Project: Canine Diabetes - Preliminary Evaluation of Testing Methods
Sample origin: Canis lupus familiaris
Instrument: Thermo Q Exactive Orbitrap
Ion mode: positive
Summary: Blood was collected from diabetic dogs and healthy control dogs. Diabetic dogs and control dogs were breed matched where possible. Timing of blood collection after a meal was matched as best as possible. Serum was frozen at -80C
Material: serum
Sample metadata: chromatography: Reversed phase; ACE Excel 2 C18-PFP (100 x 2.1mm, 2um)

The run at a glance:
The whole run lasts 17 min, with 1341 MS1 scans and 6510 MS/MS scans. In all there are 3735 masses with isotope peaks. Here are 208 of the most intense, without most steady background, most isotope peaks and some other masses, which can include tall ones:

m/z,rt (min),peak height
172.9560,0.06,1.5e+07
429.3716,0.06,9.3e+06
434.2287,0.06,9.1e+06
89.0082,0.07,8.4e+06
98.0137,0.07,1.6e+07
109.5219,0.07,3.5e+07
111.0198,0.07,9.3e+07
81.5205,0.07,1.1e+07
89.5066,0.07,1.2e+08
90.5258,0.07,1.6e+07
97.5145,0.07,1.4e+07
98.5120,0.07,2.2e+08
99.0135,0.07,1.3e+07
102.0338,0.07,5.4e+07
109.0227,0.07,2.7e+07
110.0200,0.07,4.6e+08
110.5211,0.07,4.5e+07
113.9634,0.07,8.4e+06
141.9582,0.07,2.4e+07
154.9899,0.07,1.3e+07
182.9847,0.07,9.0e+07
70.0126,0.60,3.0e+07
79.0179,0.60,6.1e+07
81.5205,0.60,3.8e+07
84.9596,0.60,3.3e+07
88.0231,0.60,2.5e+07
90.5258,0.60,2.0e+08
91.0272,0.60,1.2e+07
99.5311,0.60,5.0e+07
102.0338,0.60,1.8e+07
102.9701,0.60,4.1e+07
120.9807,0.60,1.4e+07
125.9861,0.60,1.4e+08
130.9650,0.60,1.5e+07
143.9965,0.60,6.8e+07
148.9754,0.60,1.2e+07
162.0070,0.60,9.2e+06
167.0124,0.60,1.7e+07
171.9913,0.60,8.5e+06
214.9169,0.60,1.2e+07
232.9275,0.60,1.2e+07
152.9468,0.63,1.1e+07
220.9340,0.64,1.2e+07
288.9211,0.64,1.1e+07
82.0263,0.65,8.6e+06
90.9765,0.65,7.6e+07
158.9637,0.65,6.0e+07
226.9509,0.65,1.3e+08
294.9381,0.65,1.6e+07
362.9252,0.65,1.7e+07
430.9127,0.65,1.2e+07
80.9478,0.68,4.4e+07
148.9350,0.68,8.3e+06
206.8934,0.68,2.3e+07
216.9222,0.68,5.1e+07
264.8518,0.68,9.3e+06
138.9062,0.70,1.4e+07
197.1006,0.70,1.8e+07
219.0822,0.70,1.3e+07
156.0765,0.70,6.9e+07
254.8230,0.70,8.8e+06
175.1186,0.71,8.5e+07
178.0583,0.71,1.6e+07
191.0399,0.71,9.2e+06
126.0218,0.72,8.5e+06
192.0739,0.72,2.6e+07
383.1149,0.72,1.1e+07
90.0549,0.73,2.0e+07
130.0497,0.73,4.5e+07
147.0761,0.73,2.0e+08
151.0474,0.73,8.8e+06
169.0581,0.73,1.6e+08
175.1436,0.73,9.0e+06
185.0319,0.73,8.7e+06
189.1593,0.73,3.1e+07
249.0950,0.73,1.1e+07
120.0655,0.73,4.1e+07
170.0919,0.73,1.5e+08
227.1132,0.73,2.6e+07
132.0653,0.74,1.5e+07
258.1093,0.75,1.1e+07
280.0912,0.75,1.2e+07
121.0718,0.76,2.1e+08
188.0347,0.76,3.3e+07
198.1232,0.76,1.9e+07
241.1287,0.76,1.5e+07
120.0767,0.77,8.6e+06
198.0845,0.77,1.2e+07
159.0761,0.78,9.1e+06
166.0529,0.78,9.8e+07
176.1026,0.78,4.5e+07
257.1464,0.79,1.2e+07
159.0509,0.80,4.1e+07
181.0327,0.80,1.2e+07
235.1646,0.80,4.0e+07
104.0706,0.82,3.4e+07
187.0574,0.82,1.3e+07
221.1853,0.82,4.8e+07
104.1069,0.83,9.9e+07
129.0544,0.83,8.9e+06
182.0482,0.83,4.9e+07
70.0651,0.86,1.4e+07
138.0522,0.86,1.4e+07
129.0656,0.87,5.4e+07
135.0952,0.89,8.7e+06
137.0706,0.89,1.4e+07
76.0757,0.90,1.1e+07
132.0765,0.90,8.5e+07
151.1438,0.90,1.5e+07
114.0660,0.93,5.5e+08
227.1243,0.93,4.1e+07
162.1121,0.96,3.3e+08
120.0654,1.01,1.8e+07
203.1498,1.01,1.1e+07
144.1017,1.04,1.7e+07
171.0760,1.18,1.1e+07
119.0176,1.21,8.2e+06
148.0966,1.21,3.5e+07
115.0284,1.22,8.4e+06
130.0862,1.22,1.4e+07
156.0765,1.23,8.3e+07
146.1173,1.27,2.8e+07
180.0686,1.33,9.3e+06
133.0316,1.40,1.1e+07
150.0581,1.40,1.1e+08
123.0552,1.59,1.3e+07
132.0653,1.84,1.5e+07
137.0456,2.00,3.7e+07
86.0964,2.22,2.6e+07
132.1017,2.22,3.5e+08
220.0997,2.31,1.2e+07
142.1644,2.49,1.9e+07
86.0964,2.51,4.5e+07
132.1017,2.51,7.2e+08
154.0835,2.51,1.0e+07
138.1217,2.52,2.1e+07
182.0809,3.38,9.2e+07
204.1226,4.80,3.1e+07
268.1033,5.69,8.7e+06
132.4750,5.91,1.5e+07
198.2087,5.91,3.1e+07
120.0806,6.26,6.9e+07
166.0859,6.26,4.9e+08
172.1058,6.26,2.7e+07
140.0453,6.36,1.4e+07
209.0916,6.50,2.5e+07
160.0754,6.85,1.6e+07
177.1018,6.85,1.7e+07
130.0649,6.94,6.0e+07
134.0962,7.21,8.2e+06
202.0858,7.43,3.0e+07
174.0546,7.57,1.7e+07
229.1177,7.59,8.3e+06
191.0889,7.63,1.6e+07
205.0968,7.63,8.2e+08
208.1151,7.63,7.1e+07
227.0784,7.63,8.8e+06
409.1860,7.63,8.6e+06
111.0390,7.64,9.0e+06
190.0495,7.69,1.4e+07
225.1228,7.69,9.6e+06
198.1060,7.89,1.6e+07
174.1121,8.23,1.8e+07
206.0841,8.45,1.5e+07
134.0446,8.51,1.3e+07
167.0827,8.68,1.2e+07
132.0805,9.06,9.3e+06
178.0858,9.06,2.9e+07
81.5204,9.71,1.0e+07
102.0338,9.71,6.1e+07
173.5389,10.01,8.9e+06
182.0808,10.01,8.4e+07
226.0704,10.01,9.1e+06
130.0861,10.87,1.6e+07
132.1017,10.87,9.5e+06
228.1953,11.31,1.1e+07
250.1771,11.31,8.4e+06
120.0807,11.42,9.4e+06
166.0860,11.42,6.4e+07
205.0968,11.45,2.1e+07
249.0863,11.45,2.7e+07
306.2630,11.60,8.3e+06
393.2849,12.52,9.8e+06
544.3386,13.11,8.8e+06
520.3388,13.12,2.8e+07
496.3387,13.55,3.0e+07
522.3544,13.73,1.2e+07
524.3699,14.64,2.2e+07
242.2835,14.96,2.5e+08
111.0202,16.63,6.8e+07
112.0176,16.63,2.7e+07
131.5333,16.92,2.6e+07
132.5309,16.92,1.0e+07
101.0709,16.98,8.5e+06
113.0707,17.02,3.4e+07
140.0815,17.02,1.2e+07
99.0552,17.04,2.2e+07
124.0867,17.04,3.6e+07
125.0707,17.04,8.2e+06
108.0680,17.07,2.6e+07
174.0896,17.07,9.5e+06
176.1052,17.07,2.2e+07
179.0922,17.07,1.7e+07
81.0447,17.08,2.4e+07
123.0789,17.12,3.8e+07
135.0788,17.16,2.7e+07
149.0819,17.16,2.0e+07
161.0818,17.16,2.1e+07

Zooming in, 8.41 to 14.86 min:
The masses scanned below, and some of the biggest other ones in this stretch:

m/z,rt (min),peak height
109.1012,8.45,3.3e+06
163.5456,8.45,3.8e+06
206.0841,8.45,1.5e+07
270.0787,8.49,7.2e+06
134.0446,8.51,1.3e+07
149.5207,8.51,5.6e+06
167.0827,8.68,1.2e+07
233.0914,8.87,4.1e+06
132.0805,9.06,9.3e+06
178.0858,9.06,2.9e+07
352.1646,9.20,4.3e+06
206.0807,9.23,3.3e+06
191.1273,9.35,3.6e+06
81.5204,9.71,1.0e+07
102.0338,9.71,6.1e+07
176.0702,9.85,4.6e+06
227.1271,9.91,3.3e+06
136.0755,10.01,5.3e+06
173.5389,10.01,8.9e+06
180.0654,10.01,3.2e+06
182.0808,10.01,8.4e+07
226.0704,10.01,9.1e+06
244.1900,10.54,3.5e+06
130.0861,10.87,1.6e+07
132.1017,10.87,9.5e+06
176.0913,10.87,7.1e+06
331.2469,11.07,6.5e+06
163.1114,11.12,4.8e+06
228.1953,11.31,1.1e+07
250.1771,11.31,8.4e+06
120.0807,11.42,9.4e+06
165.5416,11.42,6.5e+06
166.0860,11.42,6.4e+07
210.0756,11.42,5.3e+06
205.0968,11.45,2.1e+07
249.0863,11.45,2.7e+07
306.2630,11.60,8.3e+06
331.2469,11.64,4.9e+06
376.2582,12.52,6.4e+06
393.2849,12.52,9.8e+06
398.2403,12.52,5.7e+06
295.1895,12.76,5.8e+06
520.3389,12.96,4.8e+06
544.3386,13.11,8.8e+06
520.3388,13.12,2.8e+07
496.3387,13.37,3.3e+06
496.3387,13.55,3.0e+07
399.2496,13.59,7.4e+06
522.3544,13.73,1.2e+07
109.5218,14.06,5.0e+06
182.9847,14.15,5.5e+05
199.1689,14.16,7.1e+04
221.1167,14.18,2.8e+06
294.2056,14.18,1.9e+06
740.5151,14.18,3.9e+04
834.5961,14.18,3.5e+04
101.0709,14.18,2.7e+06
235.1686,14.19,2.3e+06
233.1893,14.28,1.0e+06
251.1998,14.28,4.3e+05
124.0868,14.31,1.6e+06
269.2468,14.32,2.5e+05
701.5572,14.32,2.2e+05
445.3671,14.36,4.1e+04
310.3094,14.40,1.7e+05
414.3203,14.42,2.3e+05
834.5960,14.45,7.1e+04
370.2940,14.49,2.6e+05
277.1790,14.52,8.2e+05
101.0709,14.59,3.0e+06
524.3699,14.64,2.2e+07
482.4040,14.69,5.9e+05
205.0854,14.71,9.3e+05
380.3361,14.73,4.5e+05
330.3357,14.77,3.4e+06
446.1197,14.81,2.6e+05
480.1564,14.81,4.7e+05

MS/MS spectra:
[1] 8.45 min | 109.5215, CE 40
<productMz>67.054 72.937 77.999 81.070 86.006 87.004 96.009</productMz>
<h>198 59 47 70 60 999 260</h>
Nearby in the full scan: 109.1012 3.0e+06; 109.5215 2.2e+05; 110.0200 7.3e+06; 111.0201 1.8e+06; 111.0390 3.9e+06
No confident formula. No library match. The spectrum may be mixed.

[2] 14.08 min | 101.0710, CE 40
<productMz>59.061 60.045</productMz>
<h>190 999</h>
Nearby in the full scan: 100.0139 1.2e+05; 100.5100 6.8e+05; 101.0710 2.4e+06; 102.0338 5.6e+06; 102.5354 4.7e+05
Ion formula C4H9N2O+; adduct and structure open. Estimated probability 1.00.
Peak formulas, by exact mass: 59.061 C2H7N2+ (C2H2O lost); 60.045 C2H6NO+ (C2H3N lost)

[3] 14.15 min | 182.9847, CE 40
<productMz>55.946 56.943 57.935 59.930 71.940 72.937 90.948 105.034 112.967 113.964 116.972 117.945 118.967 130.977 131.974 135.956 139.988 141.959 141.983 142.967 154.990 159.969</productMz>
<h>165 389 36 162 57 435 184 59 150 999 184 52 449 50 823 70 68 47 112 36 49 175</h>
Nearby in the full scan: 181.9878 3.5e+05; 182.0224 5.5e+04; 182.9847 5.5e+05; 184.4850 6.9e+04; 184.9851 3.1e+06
Likely inorganic or metal-containing ion. Estimated probability 0.80.

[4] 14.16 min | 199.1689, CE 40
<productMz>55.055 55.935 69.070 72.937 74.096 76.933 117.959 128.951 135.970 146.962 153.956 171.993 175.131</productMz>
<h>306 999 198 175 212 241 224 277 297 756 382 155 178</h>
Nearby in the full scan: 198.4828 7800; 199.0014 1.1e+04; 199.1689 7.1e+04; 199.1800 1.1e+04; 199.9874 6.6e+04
Ion formula C12H23O2+; adduct and structure open. Some main peaks are unassigned, so the spectrum may be mixed.

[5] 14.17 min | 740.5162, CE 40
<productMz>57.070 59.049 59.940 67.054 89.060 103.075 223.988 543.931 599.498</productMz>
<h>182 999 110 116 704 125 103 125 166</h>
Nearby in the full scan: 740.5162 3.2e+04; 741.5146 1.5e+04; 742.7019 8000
Neutral losses: C2H8NO4P to 599.498. No confident formula. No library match.

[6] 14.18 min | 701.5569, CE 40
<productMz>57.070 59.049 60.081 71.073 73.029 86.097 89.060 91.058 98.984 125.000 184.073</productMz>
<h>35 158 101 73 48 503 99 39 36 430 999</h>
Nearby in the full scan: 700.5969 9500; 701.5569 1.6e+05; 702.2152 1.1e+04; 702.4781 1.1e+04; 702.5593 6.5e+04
Lipid: SM 34:2;O2 (C39H77N2O6P, [M+H]+).
Peak formulas, by exact mass: 59.049 C3H7O+; 60.081 C3H10N+; 73.029 C3H5O2+; 86.097 C5H12N+; 125.000 C2H6O4P+; 184.073 C5H15NO4P+

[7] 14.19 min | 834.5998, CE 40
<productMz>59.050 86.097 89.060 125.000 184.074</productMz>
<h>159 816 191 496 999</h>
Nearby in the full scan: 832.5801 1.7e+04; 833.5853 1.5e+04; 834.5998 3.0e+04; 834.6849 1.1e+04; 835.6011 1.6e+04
Ion C48H85NO8P+, likely [M+H]+ of C48H84NO8P; structure open. Estimated probability 0.96. Likely class: Glycerophospholipids.
Peak formulas, by exact mass: 59.050 C3H7O+; 86.097 C5H12N+; 125.000 C2H6O4P+; 184.074 C5H15NO4P+

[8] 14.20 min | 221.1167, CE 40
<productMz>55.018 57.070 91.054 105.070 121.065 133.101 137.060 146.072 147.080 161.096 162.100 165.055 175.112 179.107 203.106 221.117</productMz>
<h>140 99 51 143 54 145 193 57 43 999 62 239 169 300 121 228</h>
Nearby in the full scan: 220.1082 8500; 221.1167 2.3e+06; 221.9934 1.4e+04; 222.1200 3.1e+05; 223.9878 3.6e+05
Ion formula C13H17O3+; adduct and structure open. Estimated probability 1.00.
Peak formulas, by exact mass: 55.018 C3H3O+; 57.070 C4H9+; 91.054 C7H7+; 105.070 C8H9+; 121.065 C8H9O+; 133.101 C10H13+ (C3H4O3 lost); 137.060 C8H9O2+ (C5H8O lost); 147.080 C10H11O+ (C3H6O2 lost); 161.096 C11H13O+ (C2H4O2 lost); 165.055 C9H9O3+ (C4H8 lost); 175.112 C12H15O+ (CH2O2 lost); 179.107 C11H15O2+ (C2H2O lost); 203.106 C13H15O2+ (H2O lost); 221.117 C13H17O3+ precursor

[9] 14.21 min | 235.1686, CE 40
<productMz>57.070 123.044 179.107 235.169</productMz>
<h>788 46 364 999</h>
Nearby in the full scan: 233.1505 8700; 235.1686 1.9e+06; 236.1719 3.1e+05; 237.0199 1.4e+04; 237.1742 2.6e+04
Ion formula C15H23O2+; adduct and structure open. Estimated probability 1.00.
Peak formulas, by exact mass: 57.070 C4H9+; 123.044 C7H7O2+; 179.107 C11H15O2+ (C4H8 lost); 235.169 C15H23O2+ precursor

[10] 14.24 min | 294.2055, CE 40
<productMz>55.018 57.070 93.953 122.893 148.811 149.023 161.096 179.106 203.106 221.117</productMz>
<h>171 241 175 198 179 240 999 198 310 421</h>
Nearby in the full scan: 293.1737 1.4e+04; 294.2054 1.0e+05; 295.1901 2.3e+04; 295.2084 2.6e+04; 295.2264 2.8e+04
Ion C17H28NO3+, likely [M+NH4]+ of C17H24O3; structure open. Estimated probability 0.83.
Peak formulas, by exact mass: 55.018 C3H3O+; 57.070 C4H9+; 149.023 C8H5O3+; 161.096 C11H13O+; 179.106 C11H15O2+; 221.117 C13H17O3+ (C4H11N lost)

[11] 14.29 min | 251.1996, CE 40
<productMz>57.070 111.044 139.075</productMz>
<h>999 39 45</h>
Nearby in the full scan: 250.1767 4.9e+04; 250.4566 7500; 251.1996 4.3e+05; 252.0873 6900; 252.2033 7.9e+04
Ion formula C16H27O2+; adduct and structure open. Estimated probability 0.96.
Peak formulas, by exact mass: 57.070 C4H9+; 139.075 C8H11O2+

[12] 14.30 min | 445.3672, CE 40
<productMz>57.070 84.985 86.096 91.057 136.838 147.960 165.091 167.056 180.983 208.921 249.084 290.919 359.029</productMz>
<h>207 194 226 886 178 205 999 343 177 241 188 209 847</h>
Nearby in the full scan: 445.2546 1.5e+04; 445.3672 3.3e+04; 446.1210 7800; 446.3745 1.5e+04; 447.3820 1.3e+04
No confident formula. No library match.

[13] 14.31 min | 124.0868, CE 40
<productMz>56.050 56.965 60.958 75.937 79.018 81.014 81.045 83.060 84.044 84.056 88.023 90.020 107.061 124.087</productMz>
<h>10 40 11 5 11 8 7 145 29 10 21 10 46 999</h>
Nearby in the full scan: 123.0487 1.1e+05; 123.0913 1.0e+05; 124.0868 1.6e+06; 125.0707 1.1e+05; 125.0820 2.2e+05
Ion formula C6H10N3+; adduct and structure open. Estimated probability 1.00.
Peak formulas, by exact mass: 56.050 C3H6N+ (C3H4N2 lost); 81.045 C4H5N2+ (C2H5N lost); 83.060 C4H7N2+ (C2H3N lost); 84.056 C3H6N3+ (C3H4 lost); 107.061 C6H7N2+ (NH3 lost); 124.087 C6H10N3+ precursor

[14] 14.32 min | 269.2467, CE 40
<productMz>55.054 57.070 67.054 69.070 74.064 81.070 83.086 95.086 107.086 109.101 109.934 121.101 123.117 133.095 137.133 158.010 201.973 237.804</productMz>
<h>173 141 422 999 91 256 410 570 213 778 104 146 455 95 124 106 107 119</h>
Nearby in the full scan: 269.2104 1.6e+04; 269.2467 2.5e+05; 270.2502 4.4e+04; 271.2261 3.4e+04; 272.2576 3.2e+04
Ion formula C17H33O2+; adduct and structure open. Estimated probability 1.00.
Peak formulas, by exact mass: 55.054 C4H7+; 57.070 C4H9+; 67.054 C5H7+; 69.070 C5H9+; 81.070 C6H9+; 83.086 C6H11+; 95.086 C7H11+; 107.086 C8H11+; 109.101 C8H13+; 121.101 C9H13+; 123.117 C9H15+; 137.133 C10H17+

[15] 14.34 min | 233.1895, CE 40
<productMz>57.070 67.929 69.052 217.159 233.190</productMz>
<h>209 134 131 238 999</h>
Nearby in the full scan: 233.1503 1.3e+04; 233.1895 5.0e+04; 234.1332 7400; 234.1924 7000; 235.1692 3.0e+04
Ion formula C16H25O+; adduct and structure open. Estimated probability 0.91.
Peak formulas, by exact mass: 57.070 C4H9+; 217.159 C15H21O+ (CH4 lost); 233.190 C16H25O+ precursor

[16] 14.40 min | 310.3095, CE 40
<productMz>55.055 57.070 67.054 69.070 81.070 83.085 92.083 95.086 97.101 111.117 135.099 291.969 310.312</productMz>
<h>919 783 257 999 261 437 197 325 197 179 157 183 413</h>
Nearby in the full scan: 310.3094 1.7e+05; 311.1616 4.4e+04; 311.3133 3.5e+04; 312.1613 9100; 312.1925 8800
Ion formula C20H40NO+; adduct and structure open. Estimated probability 0.98.
Peak formulas, by exact mass: 55.055 C4H7+; 57.070 C4H9+; 67.054 C5H7+; 69.070 C5H9+; 81.070 C6H9+; 83.085 C6H11+; 95.086 C7H11+; 97.101 C7H13+; 111.117 C8H15+; 310.312 C20H40NO+ precursor

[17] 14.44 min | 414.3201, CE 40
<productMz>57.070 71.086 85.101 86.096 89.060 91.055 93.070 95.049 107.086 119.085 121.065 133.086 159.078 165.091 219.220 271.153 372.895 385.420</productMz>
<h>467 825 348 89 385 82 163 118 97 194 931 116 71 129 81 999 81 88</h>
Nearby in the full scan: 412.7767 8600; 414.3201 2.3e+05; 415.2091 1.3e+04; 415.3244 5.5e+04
Ion formula C23H44NO5+; adduct and structure open. Estimated probability 1.00.
Peak formulas, by exact mass: 57.070 C4H9+; 71.086 C5H11+; 85.101 C6H13+; 91.055 C7H7+; 93.070 C7H9+; 95.049 C6H7O+; 107.086 C8H11+; 119.085 C9H11+; 121.065 C8H9O+; 165.091 C10H13O2+; 271.153 C14H23O5+

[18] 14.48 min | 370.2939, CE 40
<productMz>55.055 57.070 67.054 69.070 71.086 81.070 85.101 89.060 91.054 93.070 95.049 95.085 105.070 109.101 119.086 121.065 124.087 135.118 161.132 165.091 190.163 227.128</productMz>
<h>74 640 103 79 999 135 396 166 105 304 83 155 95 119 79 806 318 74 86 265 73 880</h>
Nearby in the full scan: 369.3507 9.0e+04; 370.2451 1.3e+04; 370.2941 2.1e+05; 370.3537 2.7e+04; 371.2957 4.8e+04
Ion C21H40NO4+, likely [M+NH4]+ of C21H36O4; structure open. Estimated probability 0.95.
Chance of each structure for C21H36O4 [M+NH4]+: 2-[2-[2-(4-nonylphenoxy)ethoxy]ethoxy]ethanol, CCCCCCCCCc1ccc(OCCOCCOCCO)cc1: 6%; CCCCCCC(C)(C)c1ccc(OCCOCCOCCO)cc1: 4%; not listed: 90%
Peak formulas, by exact mass: 55.055 C4H7+; 57.070 C4H9+; 67.054 C5H7+; 69.070 C5H9+; 71.086 C5H11+; 81.070 C6H9+; 85.101 C6H13+; 91.054 C7H7+; 93.070 C7H9+; 95.049 C6H7O+; 95.085 C7H11+; 105.070 C8H9+; 109.101 C8H13+; 119.086 C9H11+; 121.065 C8H9O+; 135.118 C10H15+; 161.132 C12H17+; 165.091 C10H13O2+; 227.128 C12H19O4+

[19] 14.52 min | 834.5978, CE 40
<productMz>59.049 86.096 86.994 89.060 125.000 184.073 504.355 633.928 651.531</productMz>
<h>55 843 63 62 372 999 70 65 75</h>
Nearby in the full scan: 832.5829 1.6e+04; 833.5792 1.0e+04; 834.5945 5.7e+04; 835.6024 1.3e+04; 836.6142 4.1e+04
Lipid PC 40:6 (C48H84NO8P, [M+H]+); chains and positions are not fixed. Estimated probability 0.96.
Peak formulas, by exact mass: 59.049 C3H7O+; 86.096 C5H12N+; 125.000 C2H6O4P+; 184.073 C5H15NO4P+; 651.531 C36H76O7P+

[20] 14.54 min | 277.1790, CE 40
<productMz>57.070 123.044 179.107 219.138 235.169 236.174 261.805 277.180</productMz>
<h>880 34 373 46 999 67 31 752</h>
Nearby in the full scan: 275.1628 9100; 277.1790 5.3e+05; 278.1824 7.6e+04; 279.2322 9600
Ion formula C17H25O3+; adduct and structure open. Estimated probability 0.99.
Peak formulas, by exact mass: 57.070 C4H9+; 179.107 C11H15O2+ (C6H10O lost); 219.138 C14H19O2+ (C3H6O lost); 235.169 C15H23O2+ (C2H2O lost); 277.180 C17H25O3+ precursor

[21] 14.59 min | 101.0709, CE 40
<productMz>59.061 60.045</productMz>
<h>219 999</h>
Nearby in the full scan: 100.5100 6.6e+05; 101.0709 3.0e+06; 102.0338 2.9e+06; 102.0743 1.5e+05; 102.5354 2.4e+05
Ion formula C4H9N2O+; adduct and structure open. Estimated probability 1.00.
Peak formulas, by exact mass: 59.061 C2H7N2+ (C2H2O lost); 60.045 C2H6NO+ (C2H3N lost)

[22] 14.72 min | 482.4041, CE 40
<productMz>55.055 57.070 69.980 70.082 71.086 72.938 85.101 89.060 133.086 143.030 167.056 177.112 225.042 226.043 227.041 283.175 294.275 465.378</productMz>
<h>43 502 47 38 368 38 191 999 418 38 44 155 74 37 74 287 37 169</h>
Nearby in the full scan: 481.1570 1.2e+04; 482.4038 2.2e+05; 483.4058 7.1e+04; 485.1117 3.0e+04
Ion C25H56NO7+, likely [M+NH4]+ of C25H52O7; structure open. Estimated probability 0.97. Likely class: Organooxygen compounds.
Peak formulas, by exact mass: 55.055 C4H7+; 57.070 C4H9+; 71.086 C5H11+; 85.101 C6H13+; 283.175 C12H27O7+; 465.378 C25H53O7+ (NH3 lost)

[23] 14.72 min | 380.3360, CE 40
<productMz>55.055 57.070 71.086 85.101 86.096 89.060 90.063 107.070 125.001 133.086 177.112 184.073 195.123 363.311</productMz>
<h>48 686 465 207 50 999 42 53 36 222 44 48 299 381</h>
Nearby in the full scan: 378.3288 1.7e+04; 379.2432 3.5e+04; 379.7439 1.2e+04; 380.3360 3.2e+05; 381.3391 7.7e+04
Likely 3,6,9,12-Tetraoxatetracosan-1-ol, CCCCCCCCCCCCOCCOCCOCCOCCO or a close isomer (C20H42O5, [M+NH4]+). Estimated probability 0.77. Likely class: Organooxygen compounds.
Peak formulas, by exact mass: 55.055 C4H7+; 57.070 C4H9+; 71.086 C5H11+; 85.101 C6H13+; 107.070 C4H11O3+; 195.123 C8H19O5+; 363.311 C20H43O5+ (NH3 lost)

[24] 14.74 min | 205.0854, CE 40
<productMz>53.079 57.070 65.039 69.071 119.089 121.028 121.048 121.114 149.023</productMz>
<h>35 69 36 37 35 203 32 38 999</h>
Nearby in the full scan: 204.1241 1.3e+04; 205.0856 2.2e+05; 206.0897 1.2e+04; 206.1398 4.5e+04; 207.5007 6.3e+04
Ion formula C12H13O3+; adduct and structure open. Estimated probability 1.00.
Peak formulas, by exact mass: 57.070 C4H9+; 121.028 C7H5O2+ (C5H8O lost); 149.023 C8H5O3+ (C4H8 lost)

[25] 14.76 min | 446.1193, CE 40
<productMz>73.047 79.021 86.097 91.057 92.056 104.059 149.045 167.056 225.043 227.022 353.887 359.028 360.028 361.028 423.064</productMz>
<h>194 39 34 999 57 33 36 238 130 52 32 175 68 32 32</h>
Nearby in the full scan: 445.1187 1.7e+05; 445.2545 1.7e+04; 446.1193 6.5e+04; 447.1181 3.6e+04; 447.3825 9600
Likely siloxane background ion. Estimated probability 0.95.

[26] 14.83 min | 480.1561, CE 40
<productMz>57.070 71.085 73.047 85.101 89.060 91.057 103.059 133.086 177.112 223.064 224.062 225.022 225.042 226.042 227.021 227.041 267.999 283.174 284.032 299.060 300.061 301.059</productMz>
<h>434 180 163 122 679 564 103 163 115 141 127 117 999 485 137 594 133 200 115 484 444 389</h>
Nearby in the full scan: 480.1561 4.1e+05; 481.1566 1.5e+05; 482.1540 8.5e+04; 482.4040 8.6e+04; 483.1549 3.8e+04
Likely siloxane background ion. Estimated probability 0.85.

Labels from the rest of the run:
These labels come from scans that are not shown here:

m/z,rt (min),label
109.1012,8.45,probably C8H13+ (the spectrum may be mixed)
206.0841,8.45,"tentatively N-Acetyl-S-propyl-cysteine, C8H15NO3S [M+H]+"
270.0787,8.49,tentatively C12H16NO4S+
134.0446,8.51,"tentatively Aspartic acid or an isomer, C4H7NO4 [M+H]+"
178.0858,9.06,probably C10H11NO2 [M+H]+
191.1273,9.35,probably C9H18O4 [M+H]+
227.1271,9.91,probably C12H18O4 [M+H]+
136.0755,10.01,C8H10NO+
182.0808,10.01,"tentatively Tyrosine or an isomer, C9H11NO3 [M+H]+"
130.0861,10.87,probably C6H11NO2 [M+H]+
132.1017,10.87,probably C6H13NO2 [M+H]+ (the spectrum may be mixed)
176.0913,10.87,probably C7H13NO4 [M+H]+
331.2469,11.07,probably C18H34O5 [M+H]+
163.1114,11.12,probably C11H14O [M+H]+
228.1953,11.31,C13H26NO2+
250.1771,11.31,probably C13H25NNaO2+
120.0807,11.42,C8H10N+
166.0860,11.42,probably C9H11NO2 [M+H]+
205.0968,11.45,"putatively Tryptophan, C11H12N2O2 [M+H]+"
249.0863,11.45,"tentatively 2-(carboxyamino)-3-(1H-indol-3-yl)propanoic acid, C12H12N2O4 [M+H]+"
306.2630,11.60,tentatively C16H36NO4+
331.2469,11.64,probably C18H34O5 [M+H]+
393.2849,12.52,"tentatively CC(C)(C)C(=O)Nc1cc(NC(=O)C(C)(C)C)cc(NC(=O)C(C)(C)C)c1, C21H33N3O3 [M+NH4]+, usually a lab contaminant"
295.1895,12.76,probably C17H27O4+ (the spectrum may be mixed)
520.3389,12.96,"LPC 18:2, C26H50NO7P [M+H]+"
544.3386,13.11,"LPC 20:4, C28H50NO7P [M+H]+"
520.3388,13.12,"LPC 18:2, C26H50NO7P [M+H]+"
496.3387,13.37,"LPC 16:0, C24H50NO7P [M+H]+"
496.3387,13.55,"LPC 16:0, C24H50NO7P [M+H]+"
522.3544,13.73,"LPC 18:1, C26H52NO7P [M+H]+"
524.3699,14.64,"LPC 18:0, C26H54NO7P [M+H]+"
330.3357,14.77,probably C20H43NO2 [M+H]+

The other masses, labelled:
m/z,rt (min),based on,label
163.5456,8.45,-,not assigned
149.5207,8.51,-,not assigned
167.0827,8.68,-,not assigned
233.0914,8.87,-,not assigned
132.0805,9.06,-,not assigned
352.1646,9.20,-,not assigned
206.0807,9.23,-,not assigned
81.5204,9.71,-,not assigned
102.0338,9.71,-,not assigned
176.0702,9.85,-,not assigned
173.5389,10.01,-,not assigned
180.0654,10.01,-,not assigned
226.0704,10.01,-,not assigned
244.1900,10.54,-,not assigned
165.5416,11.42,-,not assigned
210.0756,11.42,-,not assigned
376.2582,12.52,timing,"probably [M+H]+ of the molecule that gives 393.2849 (C21H33N3O3), usually a lab contaminant"
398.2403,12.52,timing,"probably [M+Na]+ of the molecule that gives 393.2849 (C21H33N3O3), usually a lab contaminant"
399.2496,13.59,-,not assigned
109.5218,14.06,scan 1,not assigned
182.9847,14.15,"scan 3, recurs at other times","probably an inorganic or metal-containing ion (perhaps background, or a peak's tail)"
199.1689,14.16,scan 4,probably C12H23O2+ (the spectrum may be mixed)
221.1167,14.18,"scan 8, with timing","C13H17O3+, probably an in-source fragment of the molecule that gives 294.2056 (C17H24O3)"
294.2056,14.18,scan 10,probably C17H24O3 [M+NH4]+
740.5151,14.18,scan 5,not assigned
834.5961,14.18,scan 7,probably C48H84NO8P [M+H]+
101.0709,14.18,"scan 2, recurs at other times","C4H9N2O+ (perhaps background, or a peak's tail)"
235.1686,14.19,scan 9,C15H23O2+
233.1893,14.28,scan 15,C16H25O+
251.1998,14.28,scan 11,C16H27O2+
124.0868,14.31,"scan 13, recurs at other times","C6H10N3+ (perhaps background, or a peak's tail)"
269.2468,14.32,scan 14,C17H33O2+
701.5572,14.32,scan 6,"SM 34:2;O2, C39H77N2O6P [M+H]+"
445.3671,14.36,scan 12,not assigned
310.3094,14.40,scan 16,C20H40NO+
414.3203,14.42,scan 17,C23H44NO5+
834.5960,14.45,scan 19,"PC 40:6, C48H84NO8P [M+H]+"
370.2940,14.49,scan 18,probably C21H36O4 [M+NH4]+
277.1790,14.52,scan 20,C17H25O3+
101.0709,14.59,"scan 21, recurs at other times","C4H9N2O+ (perhaps background, or a peak's tail)"
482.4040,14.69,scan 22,probably C25H52O7 [M+NH4]+
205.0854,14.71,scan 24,C12H13O3+
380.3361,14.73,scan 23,"likely 3,6,9,12-Tetraoxatetracosan-1-ol or an isomer, C20H42O5 [M+NH4]+, usually a lab contaminant"
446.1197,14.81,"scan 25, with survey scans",probably an isotope peak of 445.1191
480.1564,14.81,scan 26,probably a siloxane background ion

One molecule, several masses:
- At 12.52 min, 3 masses probably come from one molecule, tentatively CC(C)(C)C(=O)Nc1cc(NC(=O)C(C)(C)C)cc(NC(=O)C(C)(C)C)c1 (C21H33N3O3), usually a lab contaminant: 393.2849 [M+NH4]+, 376.2582 [M+H]+ and 398.2403 [M+Na]+.
- At 14.18 min, 2 masses probably come from one molecule, C17H24O3: 294.2056 [M+NH4]+ and 221.1167 fragment.